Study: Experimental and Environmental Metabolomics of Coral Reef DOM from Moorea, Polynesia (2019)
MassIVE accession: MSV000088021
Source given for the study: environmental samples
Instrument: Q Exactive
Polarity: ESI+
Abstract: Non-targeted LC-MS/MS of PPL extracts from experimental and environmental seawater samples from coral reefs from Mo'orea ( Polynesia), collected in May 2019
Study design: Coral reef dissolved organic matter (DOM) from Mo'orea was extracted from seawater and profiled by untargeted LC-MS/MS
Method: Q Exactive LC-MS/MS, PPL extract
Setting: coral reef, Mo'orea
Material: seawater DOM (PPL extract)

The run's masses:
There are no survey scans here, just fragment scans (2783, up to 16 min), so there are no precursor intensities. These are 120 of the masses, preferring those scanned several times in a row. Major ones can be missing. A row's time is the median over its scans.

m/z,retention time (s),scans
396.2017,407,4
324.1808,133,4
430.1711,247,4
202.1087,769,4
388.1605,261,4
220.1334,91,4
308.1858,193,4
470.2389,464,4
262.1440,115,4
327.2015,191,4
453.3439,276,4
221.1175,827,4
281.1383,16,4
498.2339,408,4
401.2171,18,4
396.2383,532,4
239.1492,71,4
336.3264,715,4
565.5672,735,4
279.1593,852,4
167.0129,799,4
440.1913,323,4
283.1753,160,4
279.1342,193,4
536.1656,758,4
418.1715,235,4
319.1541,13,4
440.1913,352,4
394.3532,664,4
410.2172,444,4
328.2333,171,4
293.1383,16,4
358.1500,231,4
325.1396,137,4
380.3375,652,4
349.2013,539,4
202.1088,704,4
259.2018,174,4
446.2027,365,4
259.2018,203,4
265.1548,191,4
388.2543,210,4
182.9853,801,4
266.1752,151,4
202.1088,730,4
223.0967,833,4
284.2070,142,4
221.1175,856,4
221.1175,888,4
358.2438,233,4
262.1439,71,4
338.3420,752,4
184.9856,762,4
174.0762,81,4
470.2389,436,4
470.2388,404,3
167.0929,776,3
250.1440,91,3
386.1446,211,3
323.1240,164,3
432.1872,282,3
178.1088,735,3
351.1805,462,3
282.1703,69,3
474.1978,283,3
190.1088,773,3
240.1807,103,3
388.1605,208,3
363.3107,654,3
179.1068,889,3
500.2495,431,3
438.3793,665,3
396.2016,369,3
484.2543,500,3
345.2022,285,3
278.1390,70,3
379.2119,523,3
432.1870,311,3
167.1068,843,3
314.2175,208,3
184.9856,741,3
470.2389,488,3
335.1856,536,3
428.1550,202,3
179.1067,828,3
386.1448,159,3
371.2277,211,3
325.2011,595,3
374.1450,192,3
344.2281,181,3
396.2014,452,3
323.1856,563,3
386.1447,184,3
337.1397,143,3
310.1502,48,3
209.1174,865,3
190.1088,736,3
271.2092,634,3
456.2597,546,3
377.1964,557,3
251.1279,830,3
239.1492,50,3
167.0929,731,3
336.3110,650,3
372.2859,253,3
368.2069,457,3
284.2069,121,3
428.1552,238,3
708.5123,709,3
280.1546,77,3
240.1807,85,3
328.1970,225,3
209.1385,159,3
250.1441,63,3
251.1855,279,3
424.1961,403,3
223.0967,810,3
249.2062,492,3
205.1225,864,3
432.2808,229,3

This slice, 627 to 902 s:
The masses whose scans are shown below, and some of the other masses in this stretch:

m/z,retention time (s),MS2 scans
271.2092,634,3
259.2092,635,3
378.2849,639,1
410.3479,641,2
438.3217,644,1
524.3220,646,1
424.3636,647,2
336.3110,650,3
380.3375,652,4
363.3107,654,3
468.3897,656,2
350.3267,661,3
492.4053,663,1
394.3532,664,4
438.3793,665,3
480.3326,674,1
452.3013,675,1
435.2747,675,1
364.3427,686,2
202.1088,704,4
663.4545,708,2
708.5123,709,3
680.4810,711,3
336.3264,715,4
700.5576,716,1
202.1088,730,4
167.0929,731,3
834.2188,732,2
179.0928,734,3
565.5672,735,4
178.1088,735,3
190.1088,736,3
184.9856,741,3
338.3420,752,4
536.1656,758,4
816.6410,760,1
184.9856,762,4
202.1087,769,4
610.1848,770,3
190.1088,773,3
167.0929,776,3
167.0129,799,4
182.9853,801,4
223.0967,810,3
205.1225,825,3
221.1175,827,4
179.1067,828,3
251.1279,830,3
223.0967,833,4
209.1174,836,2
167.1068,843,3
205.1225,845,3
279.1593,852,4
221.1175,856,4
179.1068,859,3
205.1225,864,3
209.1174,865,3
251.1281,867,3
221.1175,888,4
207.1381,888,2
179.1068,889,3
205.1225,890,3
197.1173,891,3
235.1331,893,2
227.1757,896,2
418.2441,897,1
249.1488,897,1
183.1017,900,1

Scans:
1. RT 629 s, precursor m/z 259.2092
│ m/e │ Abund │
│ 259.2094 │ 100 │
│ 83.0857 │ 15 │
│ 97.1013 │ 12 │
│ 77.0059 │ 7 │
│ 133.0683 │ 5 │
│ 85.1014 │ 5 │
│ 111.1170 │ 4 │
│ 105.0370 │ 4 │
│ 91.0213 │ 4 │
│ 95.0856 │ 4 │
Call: Likely formula C15H30OS ([M+H]+, ion C15H31OS+).
Peak assignments: 77.0059 C2H5OS+ loss of C13H26; 83.0857 C6H11+ loss of C9H20OS; 85.1014 C6H13+ loss of C9H18OS; 91.0213 C3H7OS+ loss of C12H24; 95.0856 C7H11+; 97.1013 C7H13+ loss of C8H18OS; 105.0370 C4H9OS+ loss of C11H22; 111.1170 C8H15+ loss of C7H16OS; 133.0683 C6H13OS+ loss of C9H18; 259.2094 C15H31OS+ (precursor)

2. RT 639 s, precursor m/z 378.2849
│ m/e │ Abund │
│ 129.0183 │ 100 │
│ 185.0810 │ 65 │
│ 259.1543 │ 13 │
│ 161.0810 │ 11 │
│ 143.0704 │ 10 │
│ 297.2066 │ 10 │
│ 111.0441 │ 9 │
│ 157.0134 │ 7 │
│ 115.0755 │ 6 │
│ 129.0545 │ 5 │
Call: Likely formula C19H36O6 ([M+NH4]+, ion C19H40NO6+).
Peak assignments: 111.0441 C6H7O2+; 115.0755 C6H11O2+; 129.0183 C5H5O4+; 129.0545 C6H9O3+; 143.0704 C7H11O3+; 161.0810 C7H13O4+; 185.0810 C9H13O4+; 297.2066 C17H29O4+

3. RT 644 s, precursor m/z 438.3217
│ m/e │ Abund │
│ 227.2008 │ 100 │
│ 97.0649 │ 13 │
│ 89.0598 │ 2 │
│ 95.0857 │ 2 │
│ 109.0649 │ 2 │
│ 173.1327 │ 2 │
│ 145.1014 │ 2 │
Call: Ion formula C25H44NO5+; adduct and structure open.
Peak assignments: 97.0649 C6H9O+; 227.2008 C14H27O2+

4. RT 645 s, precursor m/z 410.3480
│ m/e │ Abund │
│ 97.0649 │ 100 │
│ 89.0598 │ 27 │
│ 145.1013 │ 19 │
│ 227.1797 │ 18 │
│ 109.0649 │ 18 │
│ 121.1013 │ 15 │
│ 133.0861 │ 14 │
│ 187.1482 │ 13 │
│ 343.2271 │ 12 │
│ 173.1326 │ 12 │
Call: Likely formula C21H44O6 ([M+NH4]+, ion C21H48NO6+). Class: Organooxygen compounds.
Peak assignments: 97.0649 C6H9O+; 109.0649 C7H9O+; 121.1013 C9H13+; 145.1013 C11H13+; 173.1326 C13H17+; 187.1482 C14H19+
Candidates for C21H44O6 [M+NH4]+, with the chance of each: 0.11 2-[2-[2-[2-(2-undecoxyethoxy)ethoxy]ethoxy]ethoxy]ethanol, CCCCCCCCCCCOCCOCCOCCOCCOCCO; 0.89 other

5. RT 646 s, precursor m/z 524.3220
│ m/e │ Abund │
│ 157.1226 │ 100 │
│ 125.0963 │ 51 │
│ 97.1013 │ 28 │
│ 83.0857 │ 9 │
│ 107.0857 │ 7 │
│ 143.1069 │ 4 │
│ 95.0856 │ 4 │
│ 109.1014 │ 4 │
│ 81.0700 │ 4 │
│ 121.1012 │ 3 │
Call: Best ion formula, uncertain: C28H46NO8+.
Peak assignments: 83.0857 C6H11+; 95.0856 C7H11+; 97.1013 C7H13+; 107.0857 C8H11+; 125.0963 C8H13O+; 143.1069 C8H15O2+; 157.1226 C9H17O2+

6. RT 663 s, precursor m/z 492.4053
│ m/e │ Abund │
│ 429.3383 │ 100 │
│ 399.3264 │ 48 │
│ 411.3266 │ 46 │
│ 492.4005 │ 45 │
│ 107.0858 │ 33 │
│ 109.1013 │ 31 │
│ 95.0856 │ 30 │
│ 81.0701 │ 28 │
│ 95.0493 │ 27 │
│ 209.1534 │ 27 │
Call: Best ion formula, uncertain: C30H54NO4+.
Peak assignments: 81.0701 C6H9+; 95.0493 C6H7O+; 95.0856 C7H11+; 107.0858 C8H11+; 109.1013 C8H13+; 209.1534 C13H21O2+; 399.3264 C27H43O2+; 411.3266 C28H43O2+; 429.3383 C28H45O3+; 492.4005 C30H54NO4+ (precursor)

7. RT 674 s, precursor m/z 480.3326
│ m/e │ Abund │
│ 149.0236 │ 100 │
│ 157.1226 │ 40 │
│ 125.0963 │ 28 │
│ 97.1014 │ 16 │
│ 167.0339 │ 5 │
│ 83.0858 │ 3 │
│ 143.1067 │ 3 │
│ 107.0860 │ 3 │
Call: Likely formula C27H42O6 ([M+NH4]+, ion C27H46NO6+).
Peak assignments: 97.1014 C7H13+; 125.0963 C8H13O+; 149.0236 C8H5O3+; 157.1226 C9H17O2+; 167.0339 C8H7O4+

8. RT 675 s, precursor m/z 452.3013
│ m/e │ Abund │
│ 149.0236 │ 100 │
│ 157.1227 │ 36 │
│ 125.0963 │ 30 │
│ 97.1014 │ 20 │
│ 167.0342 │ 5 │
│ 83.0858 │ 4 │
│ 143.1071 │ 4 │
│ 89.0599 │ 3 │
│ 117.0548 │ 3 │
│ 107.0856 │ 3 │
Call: Best ion formula, uncertain: C25H42NO6+.
Peak assignments: 83.0858 C6H11+; 97.1014 C7H13+; 125.0963 C8H13O+; 149.0236 C8H5O3+; 157.1227 C9H17O2+; 167.0342 C8H7O4+

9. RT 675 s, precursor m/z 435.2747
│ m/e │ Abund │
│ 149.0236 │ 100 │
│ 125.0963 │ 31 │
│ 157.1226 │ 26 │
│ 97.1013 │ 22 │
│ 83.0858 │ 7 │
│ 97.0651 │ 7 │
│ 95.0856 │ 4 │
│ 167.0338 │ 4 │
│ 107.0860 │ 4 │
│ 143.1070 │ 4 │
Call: Ion formula C25H39O6+; adduct and structure open.
Peak assignments: 83.0858 C6H11+; 95.0856 C7H11+; 97.0651 C6H9O+; 97.1013 C7H13+; 125.0963 C8H13O+; 149.0236 C8H5O3+; 157.1226 C9H17O2+; 167.0338 C8H7O4+

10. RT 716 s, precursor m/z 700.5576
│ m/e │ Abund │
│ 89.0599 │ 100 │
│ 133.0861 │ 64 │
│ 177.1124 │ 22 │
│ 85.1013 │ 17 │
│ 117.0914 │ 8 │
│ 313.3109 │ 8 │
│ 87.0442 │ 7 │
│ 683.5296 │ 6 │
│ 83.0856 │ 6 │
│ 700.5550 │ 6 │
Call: Tentatively CCCCCCCCCCCCCCCCOCCOCCOCCOCCOCCOCCOCCOCCOCCOCCO or a related isomer (C36H74O11, [M+NH4]+). Class: Organooxygen compounds.
Peak assignments: 83.0856 C6H11+; 85.1013 C6H13+; 87.0442 C4H7O2+; 89.0599 C4H9O2+; 117.0914 C6H13O2+; 133.0861 C6H13O3+; 177.1124 C8H17O4+; 313.3109 C20H41O2+; 683.5296 C36H75O11+ loss of NH3; 700.5550 C36H78NO11+ (precursor)

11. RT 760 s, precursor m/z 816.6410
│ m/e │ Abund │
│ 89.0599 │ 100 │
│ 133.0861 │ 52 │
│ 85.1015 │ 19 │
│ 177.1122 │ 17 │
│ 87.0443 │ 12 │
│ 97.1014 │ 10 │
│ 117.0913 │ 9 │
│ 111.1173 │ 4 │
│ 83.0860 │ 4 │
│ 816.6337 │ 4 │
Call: Likely formula C42H86O13 ([M+NH4]+, ion C42H90NO13+). Class: Organooxygen compounds.
Peak assignments: 83.0860 C6H11+; 85.1015 C6H13+; 87.0443 C4H7O2+; 89.0599 C4H9O2+; 97.1014 C7H13+; 111.1173 C8H15+; 117.0913 C6H13O2+; 133.0861 C6H13O3+; 177.1122 C8H17O4+; 816.6337 C42H90NO13+ (precursor)

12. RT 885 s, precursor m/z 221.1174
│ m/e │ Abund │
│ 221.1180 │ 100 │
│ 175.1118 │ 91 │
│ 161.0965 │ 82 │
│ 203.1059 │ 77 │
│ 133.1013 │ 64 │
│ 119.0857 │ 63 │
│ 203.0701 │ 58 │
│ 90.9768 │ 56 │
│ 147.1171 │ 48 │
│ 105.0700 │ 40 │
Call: Likely formula C13H16O3 ([M+H]+, ion C13H17O3+).
Peak assignments: 105.0700 C8H9+ loss of C5H8O3; 119.0857 C9H11+ loss of C4H6O3; 133.1013 C10H13+ loss of C3H4O3; 147.1171 C11H15+ loss of C2H2O3; 161.0965 C11H13O+ loss of C2H4O2; 175.1118 C12H15O+ loss of CH2O2; 221.1180 C13H17O3+ (precursor)

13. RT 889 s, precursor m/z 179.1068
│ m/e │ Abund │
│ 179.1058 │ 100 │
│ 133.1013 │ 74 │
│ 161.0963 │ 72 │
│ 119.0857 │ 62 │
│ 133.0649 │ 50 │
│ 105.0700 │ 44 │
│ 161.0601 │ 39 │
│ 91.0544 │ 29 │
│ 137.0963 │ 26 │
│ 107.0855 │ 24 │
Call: Ion formula C11H15O2+; adduct and structure open.
Peak assignments: 91.0544 C7H7+ loss of C4H8O2; 105.0700 C8H9+ loss of C3H6O2; 107.0855 C8H11+ loss of C3H4O2; 119.0857 C9H11+ loss of C2H4O2; 133.0649 C9H9O+ loss of C2H6O; 133.1013 C10H13+ loss of CH2O2; 137.0963 C9H13O+ loss of C2H2O; 161.0963 C11H13O+ loss of H2O; 179.1058 C11H15O2+ (precursor)

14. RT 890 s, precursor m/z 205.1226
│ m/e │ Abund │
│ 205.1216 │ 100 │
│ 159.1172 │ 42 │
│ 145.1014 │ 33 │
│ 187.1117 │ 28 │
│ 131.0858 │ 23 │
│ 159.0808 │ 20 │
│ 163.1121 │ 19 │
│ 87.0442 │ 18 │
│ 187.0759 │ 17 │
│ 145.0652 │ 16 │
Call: Ion formula C13H17O2+; adduct and structure open.
Peak assignments: 87.0442 C4H7O2+ loss of C9H10; 131.0858 C10H11+ loss of C3H6O2; 145.0652 C10H9O+ loss of C3H8O; 145.1014 C11H13+ loss of C2H4O2; 159.0808 C11H11O+ loss of C2H6O; 159.1172 C12H15+ loss of CH2O2; 163.1121 C11H15O+ loss of C2H2O; 187.1117 C13H15O+ loss of H2O; 205.1216 C13H17O2+ (precursor)

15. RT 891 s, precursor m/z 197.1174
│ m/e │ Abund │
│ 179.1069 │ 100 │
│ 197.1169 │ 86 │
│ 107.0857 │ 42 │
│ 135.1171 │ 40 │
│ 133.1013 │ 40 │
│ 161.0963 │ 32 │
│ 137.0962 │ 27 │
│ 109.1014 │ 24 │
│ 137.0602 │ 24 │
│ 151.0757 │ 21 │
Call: Tentative: Loliolide (C11H16O3, [M+H]+), CC1(C)CC(O)CC2(C)OC(=O)C=C12, or a close isomer. (Organoheterocyclic compounds / Benzofurans).
Peak assignments: 107.0857 C8H11+ loss of C3H6O3; 109.1014 C8H13+ loss of C3H4O3; 133.1013 C10H13+ loss of CH2O2 + H2O; 135.1171 C10H15+ loss of CH2O3; 137.0602 C8H9O2+ loss of C3H8O; 137.0962 C9H13O+ loss of C2H4O2; 151.0757 C9H11O2+ loss of C2H6O; 161.0963 C11H13O+ loss of 2 H2O; 179.1069 C11H15O2+ loss of H2O; 197.1169 C11H17O3+ (precursor)

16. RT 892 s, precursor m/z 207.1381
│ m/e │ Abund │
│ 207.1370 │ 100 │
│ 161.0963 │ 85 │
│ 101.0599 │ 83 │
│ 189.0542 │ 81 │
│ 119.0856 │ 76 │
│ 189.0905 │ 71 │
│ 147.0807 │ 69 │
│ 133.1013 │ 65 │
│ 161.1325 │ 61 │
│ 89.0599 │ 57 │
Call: Ion formula C13H19O2+; adduct and structure open.
Peak assignments: 101.0599 C5H9O2+ loss of C8H10; 119.0856 C9H11+ loss of C4H8O2; 133.1013 C10H13+ loss of C3H6O2; 147.0807 C10H11O+ loss of C3H8O; 161.0963 C11H13O+ loss of C2H6O; 161.1325 C12H17+ loss of CH2O2; 207.1370 C13H19O2+ (precursor)

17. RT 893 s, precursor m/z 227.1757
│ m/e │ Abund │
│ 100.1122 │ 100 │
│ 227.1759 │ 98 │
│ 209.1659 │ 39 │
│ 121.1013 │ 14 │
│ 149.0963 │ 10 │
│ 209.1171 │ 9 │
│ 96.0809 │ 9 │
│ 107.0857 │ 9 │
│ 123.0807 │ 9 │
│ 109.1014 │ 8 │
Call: Ion formula C12H23N2O2+; adduct and structure open.
Peak assignments: 96.0809 C6H10N+ loss of C6H13NO2; 100.1122 C6H14N+ loss of C6H9NO2; 107.0857 C8H11+ loss of C4H12N2O2; 109.1014 C8H13+ loss of C4H10N2O2; 121.1013 C9H13+ loss of C3H10N2O2; 123.0807 C8H11O+ loss of C4H12N2O; 149.0963 C10H13O+; 209.1659 C12H21N2O+ loss of H2O; 227.1759 C12H23N2O2+ (precursor)

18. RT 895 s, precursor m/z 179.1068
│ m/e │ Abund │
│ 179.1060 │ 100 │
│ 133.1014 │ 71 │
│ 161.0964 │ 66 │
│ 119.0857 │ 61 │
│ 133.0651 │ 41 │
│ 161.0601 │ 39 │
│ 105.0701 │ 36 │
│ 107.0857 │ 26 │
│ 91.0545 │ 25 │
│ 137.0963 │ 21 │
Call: Ion formula C11H15O2+; adduct and structure open.
Peak assignments: 91.0545 C7H7+ loss of C4H8O2; 105.0701 C8H9+ loss of C3H6O2; 107.0857 C8H11+ loss of C3H4O2; 119.0857 C9H11+ loss of C2H4O2; 133.0651 C9H9O+ loss of C2H6O; 133.1014 C10H13+ loss of CH2O2; 137.0963 C9H13O+ loss of C2H2O; 161.0964 C11H13O+ loss of H2O; 179.1060 C11H15O2+ (precursor)

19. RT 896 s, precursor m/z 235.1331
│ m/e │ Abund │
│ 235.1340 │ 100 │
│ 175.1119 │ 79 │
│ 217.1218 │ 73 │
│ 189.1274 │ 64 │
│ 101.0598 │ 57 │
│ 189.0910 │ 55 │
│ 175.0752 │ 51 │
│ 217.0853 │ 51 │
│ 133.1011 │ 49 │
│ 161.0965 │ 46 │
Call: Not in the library, but it fragments like Damsin (C=C1C(=O)OC2C1CCC(C)C1CCC(=O)C12C) offset by -14.0157 = -CH2. Formula C14H18O3, [M+H]+. Treat the relationship as a lead only.
Peak assignments: 133.1011 C10H13+ loss of C4H6O3; 161.0965 C11H13O+ loss of C3H6O2; 175.0752 C11H11O2+ loss of C3H8O; 175.1119 C12H15O+ loss of C2H4O2; 189.0910 C12H13O2+ loss of C2H6O; 189.1274 C13H17O+ loss of CH2O2; 217.1218 C14H17O2+ loss of H2O; 235.1340 C14H19O3+ (precursor)

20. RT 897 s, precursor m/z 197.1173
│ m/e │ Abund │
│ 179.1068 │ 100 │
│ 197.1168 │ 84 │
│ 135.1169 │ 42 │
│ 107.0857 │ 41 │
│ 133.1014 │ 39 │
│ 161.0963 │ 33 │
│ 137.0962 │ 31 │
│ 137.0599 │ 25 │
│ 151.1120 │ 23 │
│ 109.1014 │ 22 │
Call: Tentative: Loliolide (C11H16O3, [M+H]+), CC1(C)CC(O)CC2(C)OC(=O)C=C12, or a close isomer. (Organoheterocyclic compounds / Benzofurans).
Peak assignments: 107.0857 C8H11+ loss of C3H6O3; 109.1014 C8H13+ loss of C3H4O3; 133.1014 C10H13+ loss of CH2O2 + H2O; 135.1169 C10H15+ loss of CH2O3; 137.0599 C8H9O2+ loss of C3H8O; 137.0962 C9H13O+ loss of C2H4O2; 151.1120 C10H15O+ loss of CH2O2; 161.0963 C11H13O+ loss of 2 H2O; 179.1068 C11H15O2+ loss of H2O; 197.1168 C11H17O3+ (precursor)

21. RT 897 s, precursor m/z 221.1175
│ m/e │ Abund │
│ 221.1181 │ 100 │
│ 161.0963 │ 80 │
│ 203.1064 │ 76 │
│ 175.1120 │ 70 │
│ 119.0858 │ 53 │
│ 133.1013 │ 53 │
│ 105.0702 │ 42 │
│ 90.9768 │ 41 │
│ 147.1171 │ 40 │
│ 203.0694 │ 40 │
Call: Ion formula C13H17O3+; adduct and structure open.
Peak assignments: 105.0702 C8H9+ loss of C5H8O3; 119.0858 C9H11+ loss of C4H6O3; 133.1013 C10H13+ loss of C3H4O3; 147.1171 C11H15+ loss of C2H2O3; 161.0963 C11H13O+ loss of C2H4O2; 175.1120 C12H15O+ loss of CH2O2; 203.1064 C13H15O2+ loss of H2O; 221.1181 C13H17O3+ (precursor)

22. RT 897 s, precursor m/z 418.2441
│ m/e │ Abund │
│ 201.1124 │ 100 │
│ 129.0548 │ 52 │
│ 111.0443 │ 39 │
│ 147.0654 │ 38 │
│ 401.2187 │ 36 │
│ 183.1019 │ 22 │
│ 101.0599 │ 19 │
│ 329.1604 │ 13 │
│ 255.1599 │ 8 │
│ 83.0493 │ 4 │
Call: Tentative: (AA-BD)2 cylic (C20H32O8, [M+NH4]+), O=C1CCCCC(=O)OCCCCOC(=O)CCCCC(=O)OCCCCO1, or a close isomer.
Peak assignments: 83.0493 C5H7O+; 101.0599 C5H9O2+; 111.0443 C6H7O2+; 129.0548 C6H9O3+; 147.0654 C6H11O4+; 183.1019 C10H15O3+; 201.1124 C10H17O4+; 255.1599 C14H23O4+ loss of C6H13NO4; 401.2187 C20H33O8+ loss of NH3

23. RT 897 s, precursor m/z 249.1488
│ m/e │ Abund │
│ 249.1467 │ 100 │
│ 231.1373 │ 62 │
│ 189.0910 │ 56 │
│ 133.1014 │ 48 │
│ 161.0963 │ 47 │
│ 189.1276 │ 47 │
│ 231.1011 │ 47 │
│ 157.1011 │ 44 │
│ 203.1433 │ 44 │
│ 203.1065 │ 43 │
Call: Tentative: parthenolide (C15H20O3, [M+H]+), C=C1C(=O)OC2C1CCC(C)=CCCC1(C)OC21, or a close isomer. Alternative with the same formula: Damsin (C=C1C(=O)OC2C1CCC(C)C1CCC(=O)C12C). Class: Lipids and lipid-like molecules > Prenol lipids.
Peak assignments: 133.1014 C10H13+ loss of C5H8O3; 157.1011 C12H13+ loss of C3H8O3; 161.0963 C11H13O+ loss of C4H8O2; 189.0910 C12H13O2+ loss of C3H8O; 189.1276 C13H17O+ loss of C2H4O2; 203.1065 C13H15O2+ loss of C2H6O; 203.1433 C14H19O+ loss of CH2O2; 231.1373 C15H19O2+ loss of H2O; 249.1467 C15H21O3+ (precursor)

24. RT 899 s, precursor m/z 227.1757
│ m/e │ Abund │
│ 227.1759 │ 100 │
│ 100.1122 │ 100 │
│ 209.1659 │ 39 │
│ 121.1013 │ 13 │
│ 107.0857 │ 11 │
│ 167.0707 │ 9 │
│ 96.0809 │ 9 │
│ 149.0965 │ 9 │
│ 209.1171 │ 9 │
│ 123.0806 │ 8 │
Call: Ion formula C12H23N2O2+; adduct and structure open.
Peak assignments: 96.0809 C6H10N+ loss of C6H13NO2; 100.1122 C6H14N+ loss of C6H9NO2; 107.0857 C8H11+ loss of C4H12N2O2; 121.1013 C9H13+ loss of C3H10N2O2; 123.0806 C8H11O+ loss of C4H12N2O; 149.0965 C10H13O+; 209.1659 C12H21N2O+ loss of H2O; 227.1759 C12H23N2O2+ (precursor)

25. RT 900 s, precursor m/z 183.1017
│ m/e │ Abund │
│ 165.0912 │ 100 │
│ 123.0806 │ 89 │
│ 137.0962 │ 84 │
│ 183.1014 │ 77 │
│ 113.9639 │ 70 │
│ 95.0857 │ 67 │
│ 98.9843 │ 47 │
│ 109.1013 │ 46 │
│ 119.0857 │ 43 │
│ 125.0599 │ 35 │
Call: Ion formula C10H15O3+; adduct and structure open.
Peak assignments: 95.0857 C7H11+ loss of C3H4O3; 109.1013 C8H13+ loss of C2H2O3; 119.0857 C9H11+ loss of CH2O2 + H2O; 123.0806 C8H11O+ loss of C2H4O2; 125.0599 C7H9O2+ loss of C3H6O; 137.0962 C9H13O+ loss of CH2O2; 165.0912 C10H13O2+ loss of H2O; 183.1014 C10H15O3+ (precursor)

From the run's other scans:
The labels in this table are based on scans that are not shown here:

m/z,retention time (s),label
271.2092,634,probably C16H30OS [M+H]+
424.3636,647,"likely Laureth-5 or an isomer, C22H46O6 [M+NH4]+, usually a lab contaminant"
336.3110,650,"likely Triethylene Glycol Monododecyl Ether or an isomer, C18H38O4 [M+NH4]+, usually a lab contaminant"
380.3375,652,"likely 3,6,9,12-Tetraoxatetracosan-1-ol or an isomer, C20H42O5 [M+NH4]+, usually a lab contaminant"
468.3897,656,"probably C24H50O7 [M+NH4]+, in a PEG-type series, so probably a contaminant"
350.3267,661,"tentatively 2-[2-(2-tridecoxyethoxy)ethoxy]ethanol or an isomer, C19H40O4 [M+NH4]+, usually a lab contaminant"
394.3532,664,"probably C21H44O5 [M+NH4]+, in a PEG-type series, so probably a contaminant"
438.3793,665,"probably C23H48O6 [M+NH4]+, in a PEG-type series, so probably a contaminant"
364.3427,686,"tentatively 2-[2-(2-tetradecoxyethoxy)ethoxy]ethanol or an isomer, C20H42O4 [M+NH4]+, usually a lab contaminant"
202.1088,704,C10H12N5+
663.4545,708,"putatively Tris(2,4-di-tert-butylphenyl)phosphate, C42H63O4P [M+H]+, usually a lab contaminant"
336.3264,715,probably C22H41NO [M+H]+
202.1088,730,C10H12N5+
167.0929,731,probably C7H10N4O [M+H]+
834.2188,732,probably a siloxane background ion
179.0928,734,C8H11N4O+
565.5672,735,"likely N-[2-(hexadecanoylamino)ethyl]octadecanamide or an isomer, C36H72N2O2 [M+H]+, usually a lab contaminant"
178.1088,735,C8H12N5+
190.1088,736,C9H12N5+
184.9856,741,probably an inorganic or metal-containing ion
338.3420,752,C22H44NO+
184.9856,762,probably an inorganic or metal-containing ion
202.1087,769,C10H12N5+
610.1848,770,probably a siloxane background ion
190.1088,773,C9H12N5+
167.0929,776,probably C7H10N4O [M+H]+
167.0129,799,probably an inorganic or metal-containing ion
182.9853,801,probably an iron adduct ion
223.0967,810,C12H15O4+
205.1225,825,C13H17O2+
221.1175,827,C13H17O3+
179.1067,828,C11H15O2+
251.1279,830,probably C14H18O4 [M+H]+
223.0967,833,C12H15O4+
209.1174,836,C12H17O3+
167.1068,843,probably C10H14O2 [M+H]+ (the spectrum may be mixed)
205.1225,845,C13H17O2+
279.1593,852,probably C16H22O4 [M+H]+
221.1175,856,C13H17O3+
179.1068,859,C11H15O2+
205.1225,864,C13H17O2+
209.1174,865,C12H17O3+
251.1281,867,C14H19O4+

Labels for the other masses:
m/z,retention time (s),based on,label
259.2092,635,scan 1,probably C15H30OS [M+H]+
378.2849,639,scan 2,probably C19H36O6 [M+NH4]+
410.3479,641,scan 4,probably C21H44O6 [M+NH4]+
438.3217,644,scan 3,C25H44NO5+
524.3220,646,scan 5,tentatively C28H46NO8+
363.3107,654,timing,"probably [M+H]+ of the molecule that gives 380.3375 (likely 3,6,9,12-Tetraoxatetracosan-1-ol or an isomer), usually a lab contaminant"
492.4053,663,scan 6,tentatively C30H54NO4+
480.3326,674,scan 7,probably C27H42O6 [M+NH4]+
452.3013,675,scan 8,tentatively C25H42NO6+
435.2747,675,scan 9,C25H39O6+
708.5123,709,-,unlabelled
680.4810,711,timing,"probably [M+NH4]+ of the molecule that gives 663.4545 (putatively Tris(2,4-di-tert-butylphenyl)phosphate), usually a lab contaminant"
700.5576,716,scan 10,"tentatively CCCCCCCCCCCCCCCCOCCOCCOCCOCCOCCOCCOCCOCCOCCOCCO or an isomer, C36H74O11 [M+NH4]+, usually a lab contaminant"
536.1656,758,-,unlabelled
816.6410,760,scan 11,probably C42H86O13 [M+NH4]+
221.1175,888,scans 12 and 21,probably C13H16O3 [M+H]+
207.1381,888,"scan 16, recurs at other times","C13H19O2+ (perhaps background, or a peak's tail)"
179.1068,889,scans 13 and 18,C11H15O2+
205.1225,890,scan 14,C13H17O2+
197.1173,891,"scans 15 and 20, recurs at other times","tentatively Loliolide or an isomer, C11H16O3 [M+H]+ (perhaps background, or a peak's tail)"
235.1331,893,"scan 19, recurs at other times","probably C14H18O3 [M+H]+ (perhaps background, or a peak's tail)"
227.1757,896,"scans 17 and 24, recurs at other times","C12H23N2O2+ (perhaps background, or a peak's tail)"
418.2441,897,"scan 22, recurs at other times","tentatively (AA-BD)2 cylic or an isomer, C20H32O8 [M+NH4]+, usually a lab contaminant (perhaps background, or a peak's tail)"
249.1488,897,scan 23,"tentatively parthenolide or an isomer, C15H20O3 [M+H]+"
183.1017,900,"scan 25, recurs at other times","C10H15O3+ (perhaps background, or a peak's tail)"

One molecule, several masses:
- At 652 s, 2 masses probably come from one molecule, likely 3,6,9,12-Tetraoxatetracosan-1-ol or an isomer (C20H42O5), usually a lab contaminant: 380.3375 [M+NH4]+ and 363.3107 [M+H]+.
- At 708 s, 2 masses probably come from one molecule, putatively Tris(2,4-di-tert-butylphenyl)phosphate (C42H63O4P), usually a lab contaminant: 663.4545 [M+H]+ and 680.4810 [M+NH4]+.